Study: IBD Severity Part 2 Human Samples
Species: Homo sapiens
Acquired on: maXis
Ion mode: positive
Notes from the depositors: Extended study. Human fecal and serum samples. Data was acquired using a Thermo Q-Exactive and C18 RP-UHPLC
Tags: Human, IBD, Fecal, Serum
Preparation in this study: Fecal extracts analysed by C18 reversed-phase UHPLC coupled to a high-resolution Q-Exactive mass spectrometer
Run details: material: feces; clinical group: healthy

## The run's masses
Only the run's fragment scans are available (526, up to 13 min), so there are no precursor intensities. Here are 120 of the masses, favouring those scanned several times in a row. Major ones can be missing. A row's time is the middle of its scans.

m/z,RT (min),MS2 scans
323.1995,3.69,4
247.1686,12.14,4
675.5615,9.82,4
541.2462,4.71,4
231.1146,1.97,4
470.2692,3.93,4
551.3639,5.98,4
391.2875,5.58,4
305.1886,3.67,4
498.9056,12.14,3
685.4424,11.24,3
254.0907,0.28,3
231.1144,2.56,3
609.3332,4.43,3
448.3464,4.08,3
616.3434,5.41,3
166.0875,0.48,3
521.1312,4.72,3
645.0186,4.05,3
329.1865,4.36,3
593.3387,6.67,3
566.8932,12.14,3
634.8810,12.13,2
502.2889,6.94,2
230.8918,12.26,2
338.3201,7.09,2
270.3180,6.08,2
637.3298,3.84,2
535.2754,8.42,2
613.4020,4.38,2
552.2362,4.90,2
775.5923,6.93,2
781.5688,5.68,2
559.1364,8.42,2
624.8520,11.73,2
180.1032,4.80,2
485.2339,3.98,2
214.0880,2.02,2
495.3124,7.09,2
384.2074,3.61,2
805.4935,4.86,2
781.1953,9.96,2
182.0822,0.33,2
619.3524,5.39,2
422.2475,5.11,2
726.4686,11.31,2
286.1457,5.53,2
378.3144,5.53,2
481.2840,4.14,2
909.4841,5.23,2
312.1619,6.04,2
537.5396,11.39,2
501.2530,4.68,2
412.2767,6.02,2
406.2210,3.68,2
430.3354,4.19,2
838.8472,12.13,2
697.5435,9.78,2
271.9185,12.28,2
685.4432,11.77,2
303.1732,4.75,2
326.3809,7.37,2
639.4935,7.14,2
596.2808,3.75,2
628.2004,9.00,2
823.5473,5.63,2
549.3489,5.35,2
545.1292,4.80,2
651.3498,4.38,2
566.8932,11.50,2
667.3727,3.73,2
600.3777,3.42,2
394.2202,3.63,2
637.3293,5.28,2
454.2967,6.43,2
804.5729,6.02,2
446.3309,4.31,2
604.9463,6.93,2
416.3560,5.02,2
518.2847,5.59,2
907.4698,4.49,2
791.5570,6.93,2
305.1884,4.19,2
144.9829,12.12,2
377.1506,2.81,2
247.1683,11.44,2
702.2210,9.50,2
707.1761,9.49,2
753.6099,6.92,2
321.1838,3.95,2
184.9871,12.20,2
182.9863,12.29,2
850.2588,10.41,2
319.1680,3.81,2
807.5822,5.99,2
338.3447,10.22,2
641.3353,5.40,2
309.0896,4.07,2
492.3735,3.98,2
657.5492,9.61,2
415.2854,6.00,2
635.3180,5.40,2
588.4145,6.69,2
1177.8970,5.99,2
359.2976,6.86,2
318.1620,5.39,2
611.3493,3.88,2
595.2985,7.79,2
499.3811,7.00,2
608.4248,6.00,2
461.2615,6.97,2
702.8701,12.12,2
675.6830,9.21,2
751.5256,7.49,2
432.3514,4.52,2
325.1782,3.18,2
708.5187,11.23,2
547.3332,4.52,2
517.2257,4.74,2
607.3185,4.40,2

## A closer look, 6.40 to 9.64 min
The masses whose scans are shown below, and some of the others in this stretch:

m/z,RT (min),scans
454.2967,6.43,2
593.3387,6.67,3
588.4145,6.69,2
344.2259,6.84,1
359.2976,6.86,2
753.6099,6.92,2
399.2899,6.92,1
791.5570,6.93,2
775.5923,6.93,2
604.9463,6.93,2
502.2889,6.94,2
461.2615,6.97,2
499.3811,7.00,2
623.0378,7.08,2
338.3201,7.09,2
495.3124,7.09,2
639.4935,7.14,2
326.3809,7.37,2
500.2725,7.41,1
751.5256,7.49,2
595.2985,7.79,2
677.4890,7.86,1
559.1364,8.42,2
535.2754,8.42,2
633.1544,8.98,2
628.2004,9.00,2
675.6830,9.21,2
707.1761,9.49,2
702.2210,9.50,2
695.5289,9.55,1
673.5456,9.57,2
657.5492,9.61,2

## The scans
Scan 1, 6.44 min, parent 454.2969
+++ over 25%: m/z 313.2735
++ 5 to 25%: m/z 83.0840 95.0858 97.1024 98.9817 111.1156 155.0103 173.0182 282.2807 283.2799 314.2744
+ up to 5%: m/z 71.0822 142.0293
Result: LPE 16:0, C21H44NO7P, [M+H]+; lysophosphatidylethanolamine by its class-specific fragments.
Peak formulas, by exact mass: 95.0858 C7H11+; 111.1156 C8H15+; 155.0103 C3H8O5P+; 313.2735 C19H37O3+

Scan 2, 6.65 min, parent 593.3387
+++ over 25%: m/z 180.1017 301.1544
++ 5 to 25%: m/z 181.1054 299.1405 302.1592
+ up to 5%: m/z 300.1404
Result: The ion is C33H45N4O6+. Estimated probability 1.00. Class: Tetrapyrroles and derivatives.
Peak formulas, by exact mass: 180.1017 C10H14NO2+; 301.1544 C17H21N2O3+

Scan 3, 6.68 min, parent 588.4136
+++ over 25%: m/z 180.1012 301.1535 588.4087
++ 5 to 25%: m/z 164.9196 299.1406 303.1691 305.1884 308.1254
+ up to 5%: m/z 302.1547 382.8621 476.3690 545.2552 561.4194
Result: Ion C30H55N5NaO5+, likely [M+Na]+ of C30H55N5O5; structure open. Estimated probability 0.81. Class: Carboxylic acids and derivatives. This ion alone may not settle the call.
Peak formulas, by exact mass: 180.1012 C10H14NO2+; 301.1535 C17H21N2O3+; 303.1691 C17H23N2O3+; 305.1884 C22H25O+; 588.4087 C30H55N5NaO5+ precursor

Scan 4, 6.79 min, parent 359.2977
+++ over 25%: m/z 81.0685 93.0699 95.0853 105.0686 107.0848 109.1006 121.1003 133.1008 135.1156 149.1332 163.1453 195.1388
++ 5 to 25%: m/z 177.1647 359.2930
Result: Tentatively Lithocholic acid, CC(CCC(=O)O)C1CCC2C3CCC4CC(O)CCC4(C)C3CCC12C (C24H40O3, [M+H-H2O]+). Estimated probability 0.59. Class: Steroids and steroid derivatives.
Peak formulas, by exact mass: 93.0699 C7H9+; 95.0853 C7H11+; 105.0686 C8H9+; 107.0848 C8H11+; 109.1006 C8H13+; 121.1003 C9H13+; 133.1008 C10H13+; 135.1156 C10H15+; 359.2930 C24H39O2+ precursor
Candidates for C24H40O3 [M+H-H2O]+, with the chance of each: Lithocholic acid, CC(CCC(=O)O)C1CCC2C3CCC4CC(O)CCC4(C)C3CCC12C 59%; CC(CCC(=O)O)C1CCC2C3CCC4CCCC(O)C4(C)C3CCC12C 4%; 7alpha-Hydroxy-5beta-cholan-24-oic Acid, CC(CCC(=O)O)C1CCC2C3C(O)CC4CCCCC4(C)C3CCC12C 3%; not listed 34%

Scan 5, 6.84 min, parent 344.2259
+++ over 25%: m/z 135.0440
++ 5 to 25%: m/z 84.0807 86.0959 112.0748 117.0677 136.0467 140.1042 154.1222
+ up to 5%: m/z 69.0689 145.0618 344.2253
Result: Likely Piperolein B, O=C(CCCCCCC=Cc1ccc2c(c1)OCO2)N1CCCCC1 (C21H29NO3, [M+H]+). Estimated probability 0.80. Class: Benzodioxoles.
Peak formulas, by exact mass: 69.0689 C5H9+; 84.0807 C5H10N+ tetrahydropyridinium (piperidine type); 86.0959 C5H12N+ (piece *N1CCCCC1); 112.0748 C6H10NO+ (piece *C(=O)N1CCCCC1); 135.0440 C8H7O2+; 154.1222 C9H16NO+ (piece *CCCC(=O)N1CCCCC1)
Candidates for C21H29NO3 [M+H]+, with the chance of each: Piperolein B, O=C(CCCCCCC=Cc1ccc2c(c1)OCO2)N1CCCCC1 80%; not listed 20%

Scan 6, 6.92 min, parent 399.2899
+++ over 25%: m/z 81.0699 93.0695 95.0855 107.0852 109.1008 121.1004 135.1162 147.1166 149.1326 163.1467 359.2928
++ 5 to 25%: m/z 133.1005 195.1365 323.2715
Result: Comes out with scan 4, and the two masses fit one molecule, C24H40O3, as [M+H-H2O]+ there and [M+Na]+ here. Likely Lithocholic acid, CC(CCC(=O)O)C1CCC2C3CCC4CC(O)CCC4(C)C3CCC12C or a close isomer (C24H40O3, [M+Na]+). Estimated probability 0.89. Class: Steroids and steroid derivatives.
Peak formulas, by exact mass: 81.0699 C6H9+; 93.0695 C7H9+; 95.0855 C7H11+; 107.0852 C8H11+; 109.1008 C8H13+; 121.1004 C9H13+; 133.1005 C10H13+; 135.1162 C10H15+; 147.1166 C11H15+; 149.1326 C11H17+; 163.1467 C12H19+; 195.1365 C12H19O2+; 323.2715 C24H35+; 359.2928 C24H39O2+
Candidates for C24H40O3 [M+Na]+, with the chance of each: Lithocholic acid, CC(CCC(=O)O)C1CCC2C3CCC4CC(O)CCC4(C)C3CCC12C 28%; CC(CCC1CCC2C3CCC4CC(O)CCC4(C)C3CCC12C)C(=O)O 7%; CC(CCC(=O)O)C1CCC2C3CCC4CC(O)CCC4C3CCCC12C 6%; CC(CCC1CCC2C3C(O)CC4CCCCC4(C)C3CCC12C)C(=O)O 4%; 7alpha-Hydroxy-5beta-cholan-24-oic Acid, CC(CCC(=O)O)C1CCC2C3C(O)CC4CCCCC4(C)C3CCC12C 4%; not listed 51%

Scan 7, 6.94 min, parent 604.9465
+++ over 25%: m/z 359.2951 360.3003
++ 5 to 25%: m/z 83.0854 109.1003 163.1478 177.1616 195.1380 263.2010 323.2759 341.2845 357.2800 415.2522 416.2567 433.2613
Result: By mass alone: 163.1478 C12H19+, 109.1003 C8H13+, 83.0854 C6H11+.

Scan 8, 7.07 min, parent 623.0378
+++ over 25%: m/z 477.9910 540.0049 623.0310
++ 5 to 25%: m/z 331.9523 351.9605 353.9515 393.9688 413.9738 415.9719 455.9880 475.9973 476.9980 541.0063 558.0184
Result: Reads as inorganic or metal-containing ion. This scan alone may not settle the call. Estimated probability 0.78.

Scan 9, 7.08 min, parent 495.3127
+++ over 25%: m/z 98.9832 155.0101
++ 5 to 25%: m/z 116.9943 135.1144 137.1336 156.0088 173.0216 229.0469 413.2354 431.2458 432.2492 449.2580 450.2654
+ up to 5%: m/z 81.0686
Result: Ion C24H48O8P+, likely [M+H]+ of C24H47O8P; structure open. Estimated probability 0.93. Class: Glycerophospholipids. This scan alone may not settle the call.
Peak formulas, by exact mass: 81.0686 C6H9+; 98.9832 H4O4P+; 155.0101 C3H8O5P+; 229.0469 C6H14O7P+

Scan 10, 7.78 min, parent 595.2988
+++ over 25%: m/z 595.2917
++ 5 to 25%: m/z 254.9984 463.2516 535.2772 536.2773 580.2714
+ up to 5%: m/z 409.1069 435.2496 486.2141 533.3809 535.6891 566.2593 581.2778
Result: Formula candidates: C31H49O7P2+ 0.09.

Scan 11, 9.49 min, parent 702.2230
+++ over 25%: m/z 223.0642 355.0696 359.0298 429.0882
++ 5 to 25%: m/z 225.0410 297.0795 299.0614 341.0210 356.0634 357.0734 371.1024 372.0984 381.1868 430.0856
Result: Reads as siloxane background ion. Estimated probability 0.95.

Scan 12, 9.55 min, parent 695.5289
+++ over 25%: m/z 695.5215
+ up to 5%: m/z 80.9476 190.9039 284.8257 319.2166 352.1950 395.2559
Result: The ion is C42H72NaO6+. This ion alone may not settle the call.

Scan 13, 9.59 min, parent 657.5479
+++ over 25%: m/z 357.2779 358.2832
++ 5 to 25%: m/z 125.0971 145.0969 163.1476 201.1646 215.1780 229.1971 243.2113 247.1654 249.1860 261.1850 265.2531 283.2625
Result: Ion formula probably C42H73O5+. This scan alone may not settle the call. Estimated probability 0.76.
Peak formulas, by exact mass: 163.1476 C12H19+; 215.1780 C16H23+; 261.1850 C17H25O2+; 283.2625 C18H35O2+; 357.2779 C24H37O2+
Candidates for C42H72O5 [M+H]+, with the chance of each: CCCCCCCCC=CCCCCCCCC(=O)OC1CCC2(C)C(CCC3C2CC(O)C2(C)C(C(C)CCC(=O)O)CCC32)C1 23%; CCCCCCCCC=CCCCCCCCC(=O)OC1CCC2(C)C(C1)CC(O)C1C2CCC2(C)C(C(C)CCC(=O)O)CCC12 (in silico) 5%; not listed 72%

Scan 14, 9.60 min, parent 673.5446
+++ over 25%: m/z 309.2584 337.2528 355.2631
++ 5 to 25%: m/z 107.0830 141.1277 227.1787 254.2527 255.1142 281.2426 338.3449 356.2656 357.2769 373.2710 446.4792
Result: The ion is C42H73O6+. This scan alone may not settle the call.

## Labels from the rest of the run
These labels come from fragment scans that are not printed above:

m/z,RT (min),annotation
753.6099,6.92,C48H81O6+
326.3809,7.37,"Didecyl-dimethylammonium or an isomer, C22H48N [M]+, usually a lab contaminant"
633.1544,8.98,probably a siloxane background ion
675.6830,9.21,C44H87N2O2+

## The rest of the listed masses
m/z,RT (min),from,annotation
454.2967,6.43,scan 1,"LPE 16:0, C21H44NO7P [M+H]+"
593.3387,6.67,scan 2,C33H45N4O6+
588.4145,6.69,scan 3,probably C30H55N5O5 [M+Na]+
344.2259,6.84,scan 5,"likely Piperolein B, C21H29NO3 [M+H]+"
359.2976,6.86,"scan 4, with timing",probably [M+H-H2O]+ of the molecule that gives 399.2899 (likely Lithocholic acid or an isomer)
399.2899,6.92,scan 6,"likely Lithocholic acid or an isomer, C24H40O3 [M+Na]+"
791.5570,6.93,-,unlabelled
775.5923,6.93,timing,probably [2M+Na]+ of the molecule that gives 399.2899 (likely Lithocholic acid or an isomer)
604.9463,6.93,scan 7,unlabelled
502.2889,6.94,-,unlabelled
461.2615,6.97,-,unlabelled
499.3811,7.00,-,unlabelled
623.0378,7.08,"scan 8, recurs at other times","probably an inorganic or metal-containing ion (perhaps background, or a peak's tail)"
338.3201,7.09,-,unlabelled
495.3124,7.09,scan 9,probably C24H47O8P [M+H]+
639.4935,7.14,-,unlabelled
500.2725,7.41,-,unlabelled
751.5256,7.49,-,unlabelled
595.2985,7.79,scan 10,unlabelled
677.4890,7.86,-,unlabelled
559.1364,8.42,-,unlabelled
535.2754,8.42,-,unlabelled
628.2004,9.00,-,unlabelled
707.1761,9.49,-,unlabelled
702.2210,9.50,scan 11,probably a siloxane background ion
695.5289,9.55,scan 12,probably C42H72NaO6+
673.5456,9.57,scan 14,probably C42H73O6+
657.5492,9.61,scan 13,tentatively C42H73O5+

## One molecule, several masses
- At 6.92 min, 3 masses probably come from one molecule, likely Lithocholic acid or an isomer (C24H40O3): 399.2899 [M+Na]+, 359.2976 [M+H-H2O]+ and 775.5923 [2M+Na]+.